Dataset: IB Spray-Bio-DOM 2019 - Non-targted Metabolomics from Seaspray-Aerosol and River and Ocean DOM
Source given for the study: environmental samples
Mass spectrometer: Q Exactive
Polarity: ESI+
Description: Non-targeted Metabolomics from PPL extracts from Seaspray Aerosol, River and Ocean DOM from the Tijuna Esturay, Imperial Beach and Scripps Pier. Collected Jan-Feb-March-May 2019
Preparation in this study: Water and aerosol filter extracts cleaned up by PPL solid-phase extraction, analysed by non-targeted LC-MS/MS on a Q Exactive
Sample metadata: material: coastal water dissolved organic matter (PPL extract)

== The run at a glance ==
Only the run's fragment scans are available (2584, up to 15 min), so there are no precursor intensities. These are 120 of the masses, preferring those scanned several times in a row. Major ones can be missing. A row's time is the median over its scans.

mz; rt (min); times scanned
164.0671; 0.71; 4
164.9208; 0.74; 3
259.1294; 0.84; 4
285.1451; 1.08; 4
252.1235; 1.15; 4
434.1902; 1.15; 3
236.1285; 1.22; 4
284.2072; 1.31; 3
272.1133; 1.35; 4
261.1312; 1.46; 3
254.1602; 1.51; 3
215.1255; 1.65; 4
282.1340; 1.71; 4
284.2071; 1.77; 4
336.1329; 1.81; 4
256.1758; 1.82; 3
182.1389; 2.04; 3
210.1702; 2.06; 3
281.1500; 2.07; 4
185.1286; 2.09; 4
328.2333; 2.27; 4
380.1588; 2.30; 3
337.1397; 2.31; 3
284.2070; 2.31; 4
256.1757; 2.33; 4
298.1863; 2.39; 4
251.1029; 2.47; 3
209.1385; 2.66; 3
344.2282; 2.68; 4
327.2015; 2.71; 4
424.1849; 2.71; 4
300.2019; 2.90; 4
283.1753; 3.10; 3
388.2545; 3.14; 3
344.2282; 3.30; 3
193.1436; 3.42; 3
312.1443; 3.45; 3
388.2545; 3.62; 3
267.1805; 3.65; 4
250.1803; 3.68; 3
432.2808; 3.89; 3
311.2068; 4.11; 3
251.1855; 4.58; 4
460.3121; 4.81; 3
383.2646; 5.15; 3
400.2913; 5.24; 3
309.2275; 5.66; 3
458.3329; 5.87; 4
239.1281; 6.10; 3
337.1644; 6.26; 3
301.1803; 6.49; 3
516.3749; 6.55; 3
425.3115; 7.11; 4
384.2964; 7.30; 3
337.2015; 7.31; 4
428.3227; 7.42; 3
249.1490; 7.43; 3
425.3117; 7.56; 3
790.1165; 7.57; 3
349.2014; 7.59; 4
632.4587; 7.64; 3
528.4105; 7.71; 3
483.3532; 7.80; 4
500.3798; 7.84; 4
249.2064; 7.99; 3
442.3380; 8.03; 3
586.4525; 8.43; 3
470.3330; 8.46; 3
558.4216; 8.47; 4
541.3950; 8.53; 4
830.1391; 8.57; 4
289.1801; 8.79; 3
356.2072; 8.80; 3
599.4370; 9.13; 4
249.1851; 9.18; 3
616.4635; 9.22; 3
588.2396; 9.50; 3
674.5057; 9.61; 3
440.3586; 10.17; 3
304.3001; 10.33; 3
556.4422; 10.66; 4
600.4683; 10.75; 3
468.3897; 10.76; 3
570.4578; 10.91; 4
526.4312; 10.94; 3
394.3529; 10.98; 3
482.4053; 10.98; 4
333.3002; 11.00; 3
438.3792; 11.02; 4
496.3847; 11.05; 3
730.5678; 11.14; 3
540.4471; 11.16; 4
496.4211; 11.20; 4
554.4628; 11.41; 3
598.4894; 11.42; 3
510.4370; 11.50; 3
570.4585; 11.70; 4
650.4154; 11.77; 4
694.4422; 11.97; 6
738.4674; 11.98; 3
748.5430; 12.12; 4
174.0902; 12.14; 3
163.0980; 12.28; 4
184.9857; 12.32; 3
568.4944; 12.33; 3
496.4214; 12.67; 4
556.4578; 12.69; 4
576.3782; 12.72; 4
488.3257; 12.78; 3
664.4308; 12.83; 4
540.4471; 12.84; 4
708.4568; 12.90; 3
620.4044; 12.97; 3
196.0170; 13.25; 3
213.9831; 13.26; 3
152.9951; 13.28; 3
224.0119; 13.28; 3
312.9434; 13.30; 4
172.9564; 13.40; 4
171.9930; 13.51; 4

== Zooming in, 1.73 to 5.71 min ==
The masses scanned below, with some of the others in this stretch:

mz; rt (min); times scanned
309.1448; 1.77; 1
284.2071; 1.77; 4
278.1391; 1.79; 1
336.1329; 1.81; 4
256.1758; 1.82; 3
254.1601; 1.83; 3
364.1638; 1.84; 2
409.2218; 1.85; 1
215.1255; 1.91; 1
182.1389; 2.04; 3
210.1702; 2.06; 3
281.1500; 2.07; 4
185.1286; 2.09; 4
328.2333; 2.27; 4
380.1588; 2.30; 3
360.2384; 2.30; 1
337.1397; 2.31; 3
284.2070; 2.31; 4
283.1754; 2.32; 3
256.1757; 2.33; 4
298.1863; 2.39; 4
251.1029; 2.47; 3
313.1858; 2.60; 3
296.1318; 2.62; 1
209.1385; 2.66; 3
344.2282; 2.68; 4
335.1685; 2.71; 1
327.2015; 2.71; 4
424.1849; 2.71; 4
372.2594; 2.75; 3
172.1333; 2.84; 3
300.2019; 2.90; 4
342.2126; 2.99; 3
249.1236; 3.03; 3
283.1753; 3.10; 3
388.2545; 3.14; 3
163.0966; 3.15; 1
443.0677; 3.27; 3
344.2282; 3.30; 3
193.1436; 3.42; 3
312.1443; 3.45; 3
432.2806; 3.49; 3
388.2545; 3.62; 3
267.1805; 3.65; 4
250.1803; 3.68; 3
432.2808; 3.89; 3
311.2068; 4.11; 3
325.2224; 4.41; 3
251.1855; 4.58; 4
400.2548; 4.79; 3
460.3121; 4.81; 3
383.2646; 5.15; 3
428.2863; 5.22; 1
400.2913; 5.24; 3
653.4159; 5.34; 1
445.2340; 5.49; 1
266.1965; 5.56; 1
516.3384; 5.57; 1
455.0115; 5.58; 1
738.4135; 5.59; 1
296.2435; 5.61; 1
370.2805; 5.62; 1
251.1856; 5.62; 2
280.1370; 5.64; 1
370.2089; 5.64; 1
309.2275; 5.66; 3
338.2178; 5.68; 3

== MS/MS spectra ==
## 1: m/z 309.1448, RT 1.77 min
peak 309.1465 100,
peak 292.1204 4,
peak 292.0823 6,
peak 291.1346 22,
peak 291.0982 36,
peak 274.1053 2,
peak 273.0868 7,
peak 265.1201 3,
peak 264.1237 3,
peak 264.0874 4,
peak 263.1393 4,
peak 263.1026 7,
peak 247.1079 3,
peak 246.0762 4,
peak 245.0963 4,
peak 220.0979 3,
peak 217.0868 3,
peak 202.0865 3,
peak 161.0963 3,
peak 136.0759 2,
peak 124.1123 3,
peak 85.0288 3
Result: Ion formula C15H21N2O5+; adduct and structure open.

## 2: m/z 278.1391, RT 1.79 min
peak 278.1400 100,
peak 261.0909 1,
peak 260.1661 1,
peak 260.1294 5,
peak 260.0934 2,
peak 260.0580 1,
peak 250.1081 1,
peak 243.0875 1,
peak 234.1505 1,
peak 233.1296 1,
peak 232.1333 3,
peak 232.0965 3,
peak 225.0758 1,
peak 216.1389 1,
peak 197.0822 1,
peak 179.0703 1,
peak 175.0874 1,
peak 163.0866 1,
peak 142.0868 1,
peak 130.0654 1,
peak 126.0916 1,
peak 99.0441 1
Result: Likely formula C15H19NO4 ([M+H]+, ion C15H20NO4+). (p = 0.79).
Annotated peaks:
- m/z 99.0441 C5H7O2+ (loss of C10H13NO2)
- m/z 126.0916 C7H12NO+ (loss of C8H8O3)
- m/z 130.0654 C9H8N+ (loss of C6H12O4)
- m/z 142.0868 C7H12NO2+ (loss of C8H8O2)
- m/z 179.0703 C10H11O3+ (loss of C5H9NO)
- m/z 216.1389 C14H18NO+ (loss of CH2O3)
- m/z 232.0965 C13H14NO3+ (loss of C2H6O)
- m/z 232.1333 C14H18NO2+ (loss of CH2O2)
- m/z 250.1081 C13H16NO4+ (loss of C2H4)
- m/z 260.1294 C15H18NO3+ (loss of H2O)
- m/z 278.1400 C15H20NO4+ precursor

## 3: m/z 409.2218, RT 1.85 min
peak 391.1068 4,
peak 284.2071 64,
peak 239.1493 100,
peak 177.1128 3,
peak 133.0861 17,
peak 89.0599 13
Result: Low-mass fragments fit 133.0861 C6H13O3+, 89.0599 C4H9O2+. Possible markers: 133.0861 (polyethylene glycol unit). No confident formula. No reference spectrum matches.

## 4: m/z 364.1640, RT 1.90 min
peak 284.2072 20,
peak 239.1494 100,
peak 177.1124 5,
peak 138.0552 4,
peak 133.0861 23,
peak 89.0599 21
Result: Precursor loses SO3 to 284.2072. Low-mass fragments fit 133.0861 C6H13O3+, 89.0599 C4H9O2+. Possible markers: 133.0861 (polyethylene glycol unit), 89.0599 (polyethylene glycol unit). Formula candidates: C14H27N3O6P+ 0.31. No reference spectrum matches.

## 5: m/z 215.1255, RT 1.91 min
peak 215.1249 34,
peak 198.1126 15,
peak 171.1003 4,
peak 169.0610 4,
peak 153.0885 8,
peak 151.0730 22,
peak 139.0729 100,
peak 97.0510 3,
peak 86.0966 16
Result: Tentatively 2-N,4-N-bis(methoxymethyl)-1,3,5-triazine-2,4,6-triamine, COCNc1nc(N)nc(NCOC)n1 or a related isomer (C7H14N6O2, [M+H]+). (p = 0.50)

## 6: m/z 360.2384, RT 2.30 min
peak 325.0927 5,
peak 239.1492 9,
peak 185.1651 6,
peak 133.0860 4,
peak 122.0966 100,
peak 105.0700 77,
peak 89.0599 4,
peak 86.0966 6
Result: Best ion formula, uncertain: C18H34NO6+. (p = 0.78).
Annotated peaks:
- m/z 89.0599 C4H9O2+
- m/z 105.0700 C8H9+
- m/z 239.1492 C10H23O6+ (loss of C8H11N)

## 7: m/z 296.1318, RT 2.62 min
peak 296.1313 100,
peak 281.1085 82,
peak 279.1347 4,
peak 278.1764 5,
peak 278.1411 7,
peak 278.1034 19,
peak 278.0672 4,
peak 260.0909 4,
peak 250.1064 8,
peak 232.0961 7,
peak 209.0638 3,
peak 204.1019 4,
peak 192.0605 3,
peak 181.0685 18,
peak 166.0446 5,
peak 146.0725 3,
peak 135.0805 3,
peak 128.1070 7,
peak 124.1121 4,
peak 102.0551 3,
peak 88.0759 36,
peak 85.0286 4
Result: Likely formula C15H21NO3S ([M+H]+, ion C15H22NO3S+). (p = 0.87).
Annotated peaks:
- m/z 85.0286 C4H5O2+
- m/z 88.0759 C4H10NO+
- m/z 102.0551 C4H8NO2+ (loss of C11H14OS)
- m/z 124.1121 C8H14N+ (loss of C7H8O3S)
- m/z 128.1070 C7H14NO+ (loss of C8H8O2S)
- m/z 135.0805 C9H11O+ (loss of C6H11NO2S)
- m/z 181.0685 C10H13OS+ (loss of C5H9NO2)
- m/z 204.1019 C12H14NO2+ (loss of C3H8OS)
- m/z 209.0638 C11H13O2S+ (loss of C4H9NO)
- m/z 281.1085 C14H19NO3S+•
- m/z 296.1313 C15H22NO3S+ precursor

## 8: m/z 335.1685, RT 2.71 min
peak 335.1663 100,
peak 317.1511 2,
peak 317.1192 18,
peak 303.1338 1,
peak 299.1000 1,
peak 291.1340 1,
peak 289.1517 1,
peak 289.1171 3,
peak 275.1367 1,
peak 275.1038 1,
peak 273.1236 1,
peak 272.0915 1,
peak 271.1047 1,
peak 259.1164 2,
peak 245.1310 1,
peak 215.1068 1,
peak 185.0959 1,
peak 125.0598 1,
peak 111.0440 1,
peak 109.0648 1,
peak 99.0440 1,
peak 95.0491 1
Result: Ion formula C13H28NaO8+; adduct and structure open. Another ion of the same compound would help confirm this.

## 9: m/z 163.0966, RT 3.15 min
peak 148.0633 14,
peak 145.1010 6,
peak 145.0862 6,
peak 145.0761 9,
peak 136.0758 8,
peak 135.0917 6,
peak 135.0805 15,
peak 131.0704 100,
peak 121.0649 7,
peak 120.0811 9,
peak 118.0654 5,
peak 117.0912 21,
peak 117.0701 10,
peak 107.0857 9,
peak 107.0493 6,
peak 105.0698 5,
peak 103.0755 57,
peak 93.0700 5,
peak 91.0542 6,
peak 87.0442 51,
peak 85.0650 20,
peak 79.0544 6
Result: Precursor loses CH4O to 131.0704, CH2O2 to 117.0912, C2H4O2 to 103.0755. Formula candidates: C7H15O4+ 0.95. The first would be C7H14O4 as [M+H]+. Under C7H15O4+: fragments: 145.0862 C7H13O3+, 131.0704 C6H11O3+, 117.0912 C6H13O2+, 103.0755 C5H11O2+, 91.0542 C7H7+, 87.0442 C4H7O2+, 85.0650 C5H9O+, 79.0544 C6H7+. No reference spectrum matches.

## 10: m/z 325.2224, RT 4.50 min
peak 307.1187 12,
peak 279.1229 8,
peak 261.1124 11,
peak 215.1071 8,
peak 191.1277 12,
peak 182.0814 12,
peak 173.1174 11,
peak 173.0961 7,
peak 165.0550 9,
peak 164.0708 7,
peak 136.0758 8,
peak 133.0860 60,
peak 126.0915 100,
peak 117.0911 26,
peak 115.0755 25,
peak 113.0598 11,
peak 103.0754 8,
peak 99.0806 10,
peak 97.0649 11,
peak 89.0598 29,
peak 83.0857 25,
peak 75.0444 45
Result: Likely formula C15H32O7 ([M+H]+, ion C15H33O7+). (p = 0.93).
Annotated peaks:
- m/z 75.0444 C3H7O2+
- m/z 83.0857 C6H11+
- m/z 89.0598 C4H9O2+
- m/z 97.0649 C6H9O+
- m/z 99.0806 C6H11O+
- m/z 103.0754 C5H11O2+
- m/z 113.0598 C6H9O2+
- m/z 115.0755 C6H11O2+
- m/z 117.0911 C6H13O2+
- m/z 133.0860 C6H13O3+ (loss of C9H20O4)
- m/z 173.0961 C12H13O+
- m/z 173.1174 C9H17O3+
- m/z 191.1277 C9H19O4+ (loss of C6H14O3)

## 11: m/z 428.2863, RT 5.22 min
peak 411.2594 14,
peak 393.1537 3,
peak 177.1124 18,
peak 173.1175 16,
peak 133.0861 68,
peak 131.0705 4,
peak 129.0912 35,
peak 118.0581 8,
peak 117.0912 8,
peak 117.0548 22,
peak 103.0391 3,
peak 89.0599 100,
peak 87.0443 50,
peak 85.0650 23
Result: Tentatively C=CCOCCOCCOCCOCCOCCOCCOCCOCCO or a related isomer (C19H38O9, [M+NH4]+). (p = 0.50). Class: Organooxygen compounds.
Chance of each structure for C19H38O9 [M+NH4]+:
- C=CCOCCOCCOCCOCCOCCOCCOCCOCCO 49%
- C=C(C)OCCOCCOCCOCCOCCOCCOCCOCCO 5%
- not listed 46%
Annotated peaks:
- m/z 85.0650 C5H9O+
- m/z 87.0443 C4H7O2+
- m/z 89.0599 C4H9O2+
- m/z 117.0548 C5H9O3+
- m/z 117.0912 C6H13O2+
- m/z 129.0912 C7H13O2+
- m/z 131.0705 C6H11O3+
- m/z 133.0861 C6H13O3+
- m/z 173.1175 C9H17O3+
- m/z 177.1124 C8H17O4+
- m/z 411.2594 C19H39O9+ (loss of NH3)

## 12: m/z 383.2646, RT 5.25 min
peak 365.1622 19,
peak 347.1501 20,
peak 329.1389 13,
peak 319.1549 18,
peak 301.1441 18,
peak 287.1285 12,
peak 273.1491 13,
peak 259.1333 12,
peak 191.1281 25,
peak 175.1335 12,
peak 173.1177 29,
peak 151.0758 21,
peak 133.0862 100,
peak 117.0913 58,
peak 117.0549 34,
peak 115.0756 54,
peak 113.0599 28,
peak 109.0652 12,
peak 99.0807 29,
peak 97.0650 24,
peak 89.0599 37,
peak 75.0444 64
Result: Likely formula C18H38O8 ([M+H]+, ion C18H39O8+). (p = 0.87). Class: Organooxygen compounds.
Annotated peaks:
- m/z 75.0444 C3H7O2+
- m/z 89.0599 C4H9O2+
- m/z 97.0650 C6H9O+
- m/z 99.0807 C6H11O+
- m/z 109.0652 C7H9O+
- m/z 113.0599 C6H9O2+
- m/z 115.0756 C6H11O2+
- m/z 117.0549 C5H9O3+
- m/z 117.0913 C6H13O2+
- m/z 133.0862 C6H13O3+
- m/z 151.0758 C9H11O2+
- m/z 173.1177 C9H17O3+
- m/z 175.1335 C9H19O3+
- m/z 191.1281 C9H19O4+ (loss of C9H20O4)

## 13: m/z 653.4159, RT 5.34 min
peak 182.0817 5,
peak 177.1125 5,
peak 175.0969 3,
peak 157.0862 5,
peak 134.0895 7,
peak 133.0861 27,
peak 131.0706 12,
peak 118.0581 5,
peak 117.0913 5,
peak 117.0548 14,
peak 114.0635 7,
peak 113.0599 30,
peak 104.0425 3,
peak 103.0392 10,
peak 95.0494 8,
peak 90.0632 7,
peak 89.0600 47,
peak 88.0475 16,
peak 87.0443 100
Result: [M+NH4]+ of C28H58O15; best candidate, uncertain: HO-PEG14-OH, OCCOCCOCCOCCOCCOCCOCCOCCOCCOCCOCCOCCOCCOCCO. (p = 0.60) Class: Organooxygen compounds. The selected precursor is its M+1 isotope peak.

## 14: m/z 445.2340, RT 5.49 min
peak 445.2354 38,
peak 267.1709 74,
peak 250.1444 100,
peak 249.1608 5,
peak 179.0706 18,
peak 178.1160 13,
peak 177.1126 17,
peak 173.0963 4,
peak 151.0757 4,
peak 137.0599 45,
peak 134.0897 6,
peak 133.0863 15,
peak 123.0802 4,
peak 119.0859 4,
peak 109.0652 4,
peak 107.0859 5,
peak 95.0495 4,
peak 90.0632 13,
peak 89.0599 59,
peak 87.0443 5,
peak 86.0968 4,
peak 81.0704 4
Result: Formula candidates: C24H33N2O6+ 0.61. The first would be C24H32N2O6 as [M+H]+. Under C24H33N2O6+: fragment formulas: 267.1709 C14H23N2O3+, 250.1444 C14H20NO3+, 249.1608 C14H21N2O2+, 179.0706 C10H11O3+, 151.0757 C9H11O2+, 137.0599 C8H9O2+, 109.0652 C7H9O+, 107.0859 C8H11+, 95.0495 C6H7O+, 87.0443 C4H7O2+. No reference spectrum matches.

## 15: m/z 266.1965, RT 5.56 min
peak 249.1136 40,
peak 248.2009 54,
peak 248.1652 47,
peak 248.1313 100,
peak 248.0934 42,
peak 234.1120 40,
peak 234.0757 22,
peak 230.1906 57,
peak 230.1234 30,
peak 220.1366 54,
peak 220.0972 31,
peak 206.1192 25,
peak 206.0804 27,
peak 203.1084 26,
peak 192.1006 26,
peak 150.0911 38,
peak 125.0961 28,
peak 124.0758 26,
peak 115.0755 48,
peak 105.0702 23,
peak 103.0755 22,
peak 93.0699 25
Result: Best ion formula, uncertain: C12H28NO5+. Another ion of the same compound would help confirm this.

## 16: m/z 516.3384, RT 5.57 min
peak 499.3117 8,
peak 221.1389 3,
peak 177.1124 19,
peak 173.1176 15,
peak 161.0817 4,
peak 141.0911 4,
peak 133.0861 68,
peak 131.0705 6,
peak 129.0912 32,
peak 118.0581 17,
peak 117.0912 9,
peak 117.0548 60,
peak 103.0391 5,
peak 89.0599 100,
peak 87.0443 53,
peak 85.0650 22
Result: [M+NH4]+ of C23H46O11; best candidate, uncertain: C=CCOCCOCCOCCOCCOCCOCCOCCOCCOCCOCCO. (p = 0.59). Class: Organooxygen compounds.
Chance of each structure for C23H46O11 [M+NH4]+:
- C=CCOCCOCCOCCOCCOCCOCCOCCOCCOCCOCCO 59%
- not listed 41%
Annotated peaks:
- m/z 85.0650 C5H9O+
- m/z 87.0443 C4H7O2+
- m/z 89.0599 C4H9O2+
- m/z 103.0391 C4H7O3+
- m/z 117.0548 C5H9O3+
- m/z 117.0912 C6H13O2+
- m/z 129.0912 C7H13O2+
- m/z 131.0705 C6H11O3+
- m/z 133.0861 C6H13O3+
- m/z 141.0911 C8H13O2+
- m/z 173.1176 C9H17O3+
- m/z 177.1124 C8H17O4+
- m/z 499.3117 C23H47O11+ (loss of NH3)

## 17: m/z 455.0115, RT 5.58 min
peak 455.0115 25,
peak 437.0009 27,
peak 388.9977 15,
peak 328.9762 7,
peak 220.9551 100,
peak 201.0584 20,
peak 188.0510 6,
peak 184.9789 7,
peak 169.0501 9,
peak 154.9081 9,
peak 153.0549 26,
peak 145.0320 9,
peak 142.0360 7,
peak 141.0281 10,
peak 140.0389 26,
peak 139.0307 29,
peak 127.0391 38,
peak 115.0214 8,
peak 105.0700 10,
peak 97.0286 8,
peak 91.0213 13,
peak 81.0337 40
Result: Precursor loses H2O to 437.0009. Low-mass fragments fit 169.0501 C8H9O4+, 153.0549 C8H9O3+, 127.0391 C6H7O3+, 105.0700 C8H9+, 97.0286 C5H5O2+, 81.0337 C5H5O+. No confident formula. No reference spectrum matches.

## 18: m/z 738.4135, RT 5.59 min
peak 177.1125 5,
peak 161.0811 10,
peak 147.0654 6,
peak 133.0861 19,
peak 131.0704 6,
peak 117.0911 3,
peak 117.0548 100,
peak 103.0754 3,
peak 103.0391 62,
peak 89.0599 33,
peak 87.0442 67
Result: [M+NH4]+ of C31H60O18; best candidate, uncertain: COC(=O)COCCOCCOCCOCCOCCOCCOCCOCCOCCOCCOCCOCCOCCOCC(=O)O. (p = 0.54). Class: Carboxylic acids and derivatives.
Chance of each structure for C31H60O18 [M+NH4]+:
- COC(=O)COCCOCCOCCOCCOCCOCCOCCOCCOCCOCCOCCOCCOCCOCC(=O)O 54%
- not listed 46%
Annotated peaks:
- m/z 87.0442 C4H7O2+
- m/z 89.0599 C4H9O2+
- m/z 103.0391 C4H7O3+
- m/z 117.0548 C5H9O3+
- m/z 131.0704 C6H11O3+
- m/z 133.0861 C6H13O3+
- m/z 147.0654 C6H11O4+
- m/z 161.0811 C7H13O4+
- m/z 177.1125 C8H17O4+

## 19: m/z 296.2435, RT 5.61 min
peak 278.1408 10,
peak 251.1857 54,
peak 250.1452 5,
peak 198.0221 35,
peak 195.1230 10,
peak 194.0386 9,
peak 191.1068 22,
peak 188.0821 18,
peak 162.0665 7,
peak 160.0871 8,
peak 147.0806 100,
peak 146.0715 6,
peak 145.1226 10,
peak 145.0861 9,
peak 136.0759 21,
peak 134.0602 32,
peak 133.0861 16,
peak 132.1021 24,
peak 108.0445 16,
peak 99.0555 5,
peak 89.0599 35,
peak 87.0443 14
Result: Best ion formula, uncertain: C14H34NO5+. This scan alone may not settle the call.

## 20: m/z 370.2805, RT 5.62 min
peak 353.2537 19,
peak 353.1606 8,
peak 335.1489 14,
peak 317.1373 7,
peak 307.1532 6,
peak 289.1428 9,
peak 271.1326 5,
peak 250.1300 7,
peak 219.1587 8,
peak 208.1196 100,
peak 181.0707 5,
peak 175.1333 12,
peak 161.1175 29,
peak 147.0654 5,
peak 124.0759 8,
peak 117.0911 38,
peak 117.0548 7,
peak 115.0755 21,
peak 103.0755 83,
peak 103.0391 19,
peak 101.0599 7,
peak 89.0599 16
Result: Likely formula C17H36O7 ([M+NH4]+, ion C17H40NO7+). (p = 0.85).
Annotated peaks:
- m/z 89.0599 C4H9O2+
- m/z 101.0599 C5H9O2+
- m/z 103.0391 C4H7O3+
- m/z 103.0755 C5H11O2+
- m/z 115.0755 C6H11O2+
- m/z 117.0548 C5H9O3+
- m/z 117.0911 C6H13O2+
- m/z 147.0654 C6H11O4+
- m/z 161.1175 C8H17O3+
- m/z 175.1333 C9H19O3+
- m/z 181.0707 C6H13O6+
- m/z 353.2537 C17H37O7+ (loss of NH3)

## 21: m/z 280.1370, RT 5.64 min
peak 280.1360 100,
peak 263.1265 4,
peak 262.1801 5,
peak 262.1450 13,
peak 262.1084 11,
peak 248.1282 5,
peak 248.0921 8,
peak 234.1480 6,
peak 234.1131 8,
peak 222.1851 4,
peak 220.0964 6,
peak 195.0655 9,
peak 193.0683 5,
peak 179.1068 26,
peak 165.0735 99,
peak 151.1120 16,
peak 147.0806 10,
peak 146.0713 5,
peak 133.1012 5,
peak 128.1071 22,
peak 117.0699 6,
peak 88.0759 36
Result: [M+H]+ of C15H21NO2S, probably 2-Methyl-4'-(methylthio)-2-morpholinopropiophenone, CSc1ccc(C(=O)C(C)(C)N2CCOCC2)cc1. (p = 0.80).
Chance of each structure for C15H21NO2S [M+H]+:
- 2-Methyl-4'-(methylthio)-2-morpholinopropiophenone, CSc1ccc(C(=O)C(C)(C)N2CCOCC2)cc1 80%
- CC(C)(C(=O)c1ccc(CS)cc1)N1CCOCC1 4%
- not listed 16%
Annotated peaks:
- m/z 88.0759 C4H10NO+ (loss of C11H12OS)
- m/z 117.0699 C9H9+ (loss of C6H13NO2S)
- m/z 128.1071 C7H14NO+ (loss of C8H8OS)
- m/z 133.1012 C10H13+ (loss of C5H9NO2S)
- m/z 147.0806 C10H11O+ (loss of C5H11NOS)
- m/z 151.1120 C10H15O+ (loss of C5H7NOS)
- m/z 165.0735 C10H13S+ (loss of C5H9NO2)
- m/z 179.1068 C11H15O2+ (loss of C4H7NS)
- m/z 193.0683 C11H13OS+ (loss of C4H9NO)
- m/z 280.1360 C15H22NO2S+ precursor

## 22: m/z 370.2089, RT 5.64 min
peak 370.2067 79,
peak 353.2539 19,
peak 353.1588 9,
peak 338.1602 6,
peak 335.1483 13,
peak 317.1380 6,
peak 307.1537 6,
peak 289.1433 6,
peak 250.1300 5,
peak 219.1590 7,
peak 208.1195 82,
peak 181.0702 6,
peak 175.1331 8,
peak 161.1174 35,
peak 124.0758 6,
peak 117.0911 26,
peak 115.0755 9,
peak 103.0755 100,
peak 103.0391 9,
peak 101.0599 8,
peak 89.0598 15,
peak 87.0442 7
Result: Low-mass fragments fit 161.1174 C8H17O3+, 124.0758 C7H10NO+, 117.0911 C6H13O2+, 115.0755 C6H11O2+, 103.0755 C5H11O2+, 103.0391 C4H7O3+, 101.0599 C5H9O2+, 89.0598 C4H9O2+, 87.0442 C4H7O2+. No confident formula. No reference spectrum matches.

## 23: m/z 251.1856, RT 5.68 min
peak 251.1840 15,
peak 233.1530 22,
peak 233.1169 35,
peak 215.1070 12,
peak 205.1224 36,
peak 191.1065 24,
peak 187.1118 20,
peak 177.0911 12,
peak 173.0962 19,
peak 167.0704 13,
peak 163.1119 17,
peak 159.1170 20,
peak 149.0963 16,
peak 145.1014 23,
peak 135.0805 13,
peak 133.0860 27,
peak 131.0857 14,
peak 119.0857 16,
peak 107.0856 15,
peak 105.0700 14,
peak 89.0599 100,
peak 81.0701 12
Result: Tentatively Tetraethyleneglycol monobutyl ether, CCCCOCCOCCOCCOCCO or a related isomer (C12H26O5, [M+H]+). (p = 0.56). Class: Organooxygen compounds.
Chance of each structure for C12H26O5 [M+H]+:
- Tetraethyleneglycol monobutyl ether, CCCCOCCOCCOCCOCCO 40%
- not listed 60%
Annotated peaks:
- m/z 81.0701 C6H9+
- m/z 89.0599 C4H9O2+ (loss of C8H18O3)
- m/z 105.0700 C8H9+
- m/z 107.0856 C8H11+
- m/z 119.0857 C9H11+
- m/z 131.0857 C10H11+
- m/z 133.0860 C6H13O3+ (loss of C6H14O2)
- m/z 135.0805 C9H11O+
- m/z 149.0963 C10H13O+
- m/z 163.1119 C11H15O+
- m/z 251.1840 C12H27O5+ precursor

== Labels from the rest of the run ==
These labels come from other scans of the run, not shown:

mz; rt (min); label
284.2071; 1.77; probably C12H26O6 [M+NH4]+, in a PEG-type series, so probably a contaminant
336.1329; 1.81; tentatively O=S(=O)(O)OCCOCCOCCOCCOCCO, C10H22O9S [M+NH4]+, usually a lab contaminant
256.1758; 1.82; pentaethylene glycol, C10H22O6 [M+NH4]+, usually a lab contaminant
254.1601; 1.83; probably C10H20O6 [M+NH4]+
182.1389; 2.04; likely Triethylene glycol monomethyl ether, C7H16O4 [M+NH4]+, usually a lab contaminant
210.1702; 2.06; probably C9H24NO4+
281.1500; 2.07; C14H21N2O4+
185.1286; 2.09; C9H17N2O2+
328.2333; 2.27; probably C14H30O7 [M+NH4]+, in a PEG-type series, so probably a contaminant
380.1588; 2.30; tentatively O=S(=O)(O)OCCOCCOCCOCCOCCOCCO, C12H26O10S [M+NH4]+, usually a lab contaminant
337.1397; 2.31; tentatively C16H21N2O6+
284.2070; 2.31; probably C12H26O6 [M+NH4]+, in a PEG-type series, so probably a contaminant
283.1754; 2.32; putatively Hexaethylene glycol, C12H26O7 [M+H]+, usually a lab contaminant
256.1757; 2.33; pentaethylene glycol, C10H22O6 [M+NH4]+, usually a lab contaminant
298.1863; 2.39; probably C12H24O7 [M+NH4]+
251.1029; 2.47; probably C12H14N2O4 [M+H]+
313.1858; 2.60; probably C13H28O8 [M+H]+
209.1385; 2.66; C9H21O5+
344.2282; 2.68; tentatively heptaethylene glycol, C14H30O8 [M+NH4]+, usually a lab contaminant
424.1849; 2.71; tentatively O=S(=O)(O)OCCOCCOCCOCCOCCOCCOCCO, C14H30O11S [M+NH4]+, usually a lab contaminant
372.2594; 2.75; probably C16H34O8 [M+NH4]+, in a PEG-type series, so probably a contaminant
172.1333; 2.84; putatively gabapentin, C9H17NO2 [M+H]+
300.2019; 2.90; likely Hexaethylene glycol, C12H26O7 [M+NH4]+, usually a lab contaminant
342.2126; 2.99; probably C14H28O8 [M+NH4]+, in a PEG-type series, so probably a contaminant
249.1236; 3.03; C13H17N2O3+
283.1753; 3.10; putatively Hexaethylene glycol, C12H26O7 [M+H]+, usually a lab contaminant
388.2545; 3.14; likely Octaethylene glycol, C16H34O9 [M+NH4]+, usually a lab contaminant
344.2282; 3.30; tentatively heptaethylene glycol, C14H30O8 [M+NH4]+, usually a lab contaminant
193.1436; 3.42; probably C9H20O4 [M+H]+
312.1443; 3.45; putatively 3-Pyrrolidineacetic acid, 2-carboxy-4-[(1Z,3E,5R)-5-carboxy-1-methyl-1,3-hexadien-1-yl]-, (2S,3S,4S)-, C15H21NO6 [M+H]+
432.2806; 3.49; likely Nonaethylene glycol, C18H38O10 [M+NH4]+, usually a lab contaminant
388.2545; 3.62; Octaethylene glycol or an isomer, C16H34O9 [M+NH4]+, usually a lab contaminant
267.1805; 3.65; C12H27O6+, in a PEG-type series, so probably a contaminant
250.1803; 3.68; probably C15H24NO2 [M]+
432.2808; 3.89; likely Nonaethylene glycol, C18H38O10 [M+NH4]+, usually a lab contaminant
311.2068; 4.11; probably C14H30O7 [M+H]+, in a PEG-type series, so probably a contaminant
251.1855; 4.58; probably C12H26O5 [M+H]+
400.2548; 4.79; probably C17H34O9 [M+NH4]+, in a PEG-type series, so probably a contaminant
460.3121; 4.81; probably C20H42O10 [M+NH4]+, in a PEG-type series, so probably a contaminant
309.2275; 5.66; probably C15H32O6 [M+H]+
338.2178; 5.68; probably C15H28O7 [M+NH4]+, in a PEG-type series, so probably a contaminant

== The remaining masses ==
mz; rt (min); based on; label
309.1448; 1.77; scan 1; probably C15H21N2O5+
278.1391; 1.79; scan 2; probably C15H19NO4 [M+H]+
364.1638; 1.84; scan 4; unknown
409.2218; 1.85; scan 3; unknown
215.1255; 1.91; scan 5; tentatively 2-N,4-N-bis(methoxymethyl)-1,3,5-triazine-2,4,6-triamine or an isomer, C7H14N6O2 [M+H]+, usually a lab contaminant
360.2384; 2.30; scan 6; tentatively C18H34NO6+
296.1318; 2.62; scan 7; probably C15H21NO3S [M+H]+
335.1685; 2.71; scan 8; probably C13H28NaO8+
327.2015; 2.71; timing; probably [M+H]+ of the molecule that gives 344.2282 (tentatively heptaethylene glycol), usually a lab contaminant
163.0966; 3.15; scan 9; unknown
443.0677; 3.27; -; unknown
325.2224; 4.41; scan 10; probably C15H32O7 [M+H]+
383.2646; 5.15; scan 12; probably C18H38O8 [M+H]+
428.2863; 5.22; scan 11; tentatively C=CCOCCOCCOCCOCCOCCOCCOCCOCCO or an isomer, C19H38O9 [M+NH4]+, usually a lab contaminant
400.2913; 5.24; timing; probably [M+NH4]+ of the molecule that gives 383.2646 (C18H38O8)
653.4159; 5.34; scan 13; perhaps an isotope peak of C28H62NO15+
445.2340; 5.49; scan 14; unknown
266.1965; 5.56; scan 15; tentatively C12H28NO5+
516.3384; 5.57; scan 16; tentatively C=CCOCCOCCOCCOCCOCCOCCOCCOCCOCCOCCO, C23H46O11 [M+NH4]+, usually a lab contaminant
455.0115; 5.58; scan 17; unknown
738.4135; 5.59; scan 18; tentatively COC(=O)COCCOCCOCCOCCOCCOCCOCCOCCOCCOCCOCCOCCOCCOCC(=O)O, C31H60O18 [M+NH4]+, usually a lab contaminant
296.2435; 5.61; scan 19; tentatively C14H34NO5+
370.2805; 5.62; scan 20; probably C17H36O7 [M+NH4]+
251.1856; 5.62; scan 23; tentatively Tetraethyleneglycol monobutyl ether or an isomer, C12H26O5 [M+H]+, usually a lab contaminant
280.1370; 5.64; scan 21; likely 2-Methyl-4'-(methylthio)-2-morpholinopropiophenone, C15H21NO2S [M+H]+, usually a lab contaminant
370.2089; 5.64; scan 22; unknown

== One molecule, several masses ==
- At 2.68 min, 2 masses probably come from one molecule, tentatively heptaethylene glycol (C14H30O8), usually a lab contaminant: 344.2282 [M+NH4]+ and 327.2015 [M+H]+.
- At 5.15 min, 2 masses probably come from one molecule, C18H38O8: 383.2646 [M+H]+ and 400.2913 [M+NH4]+.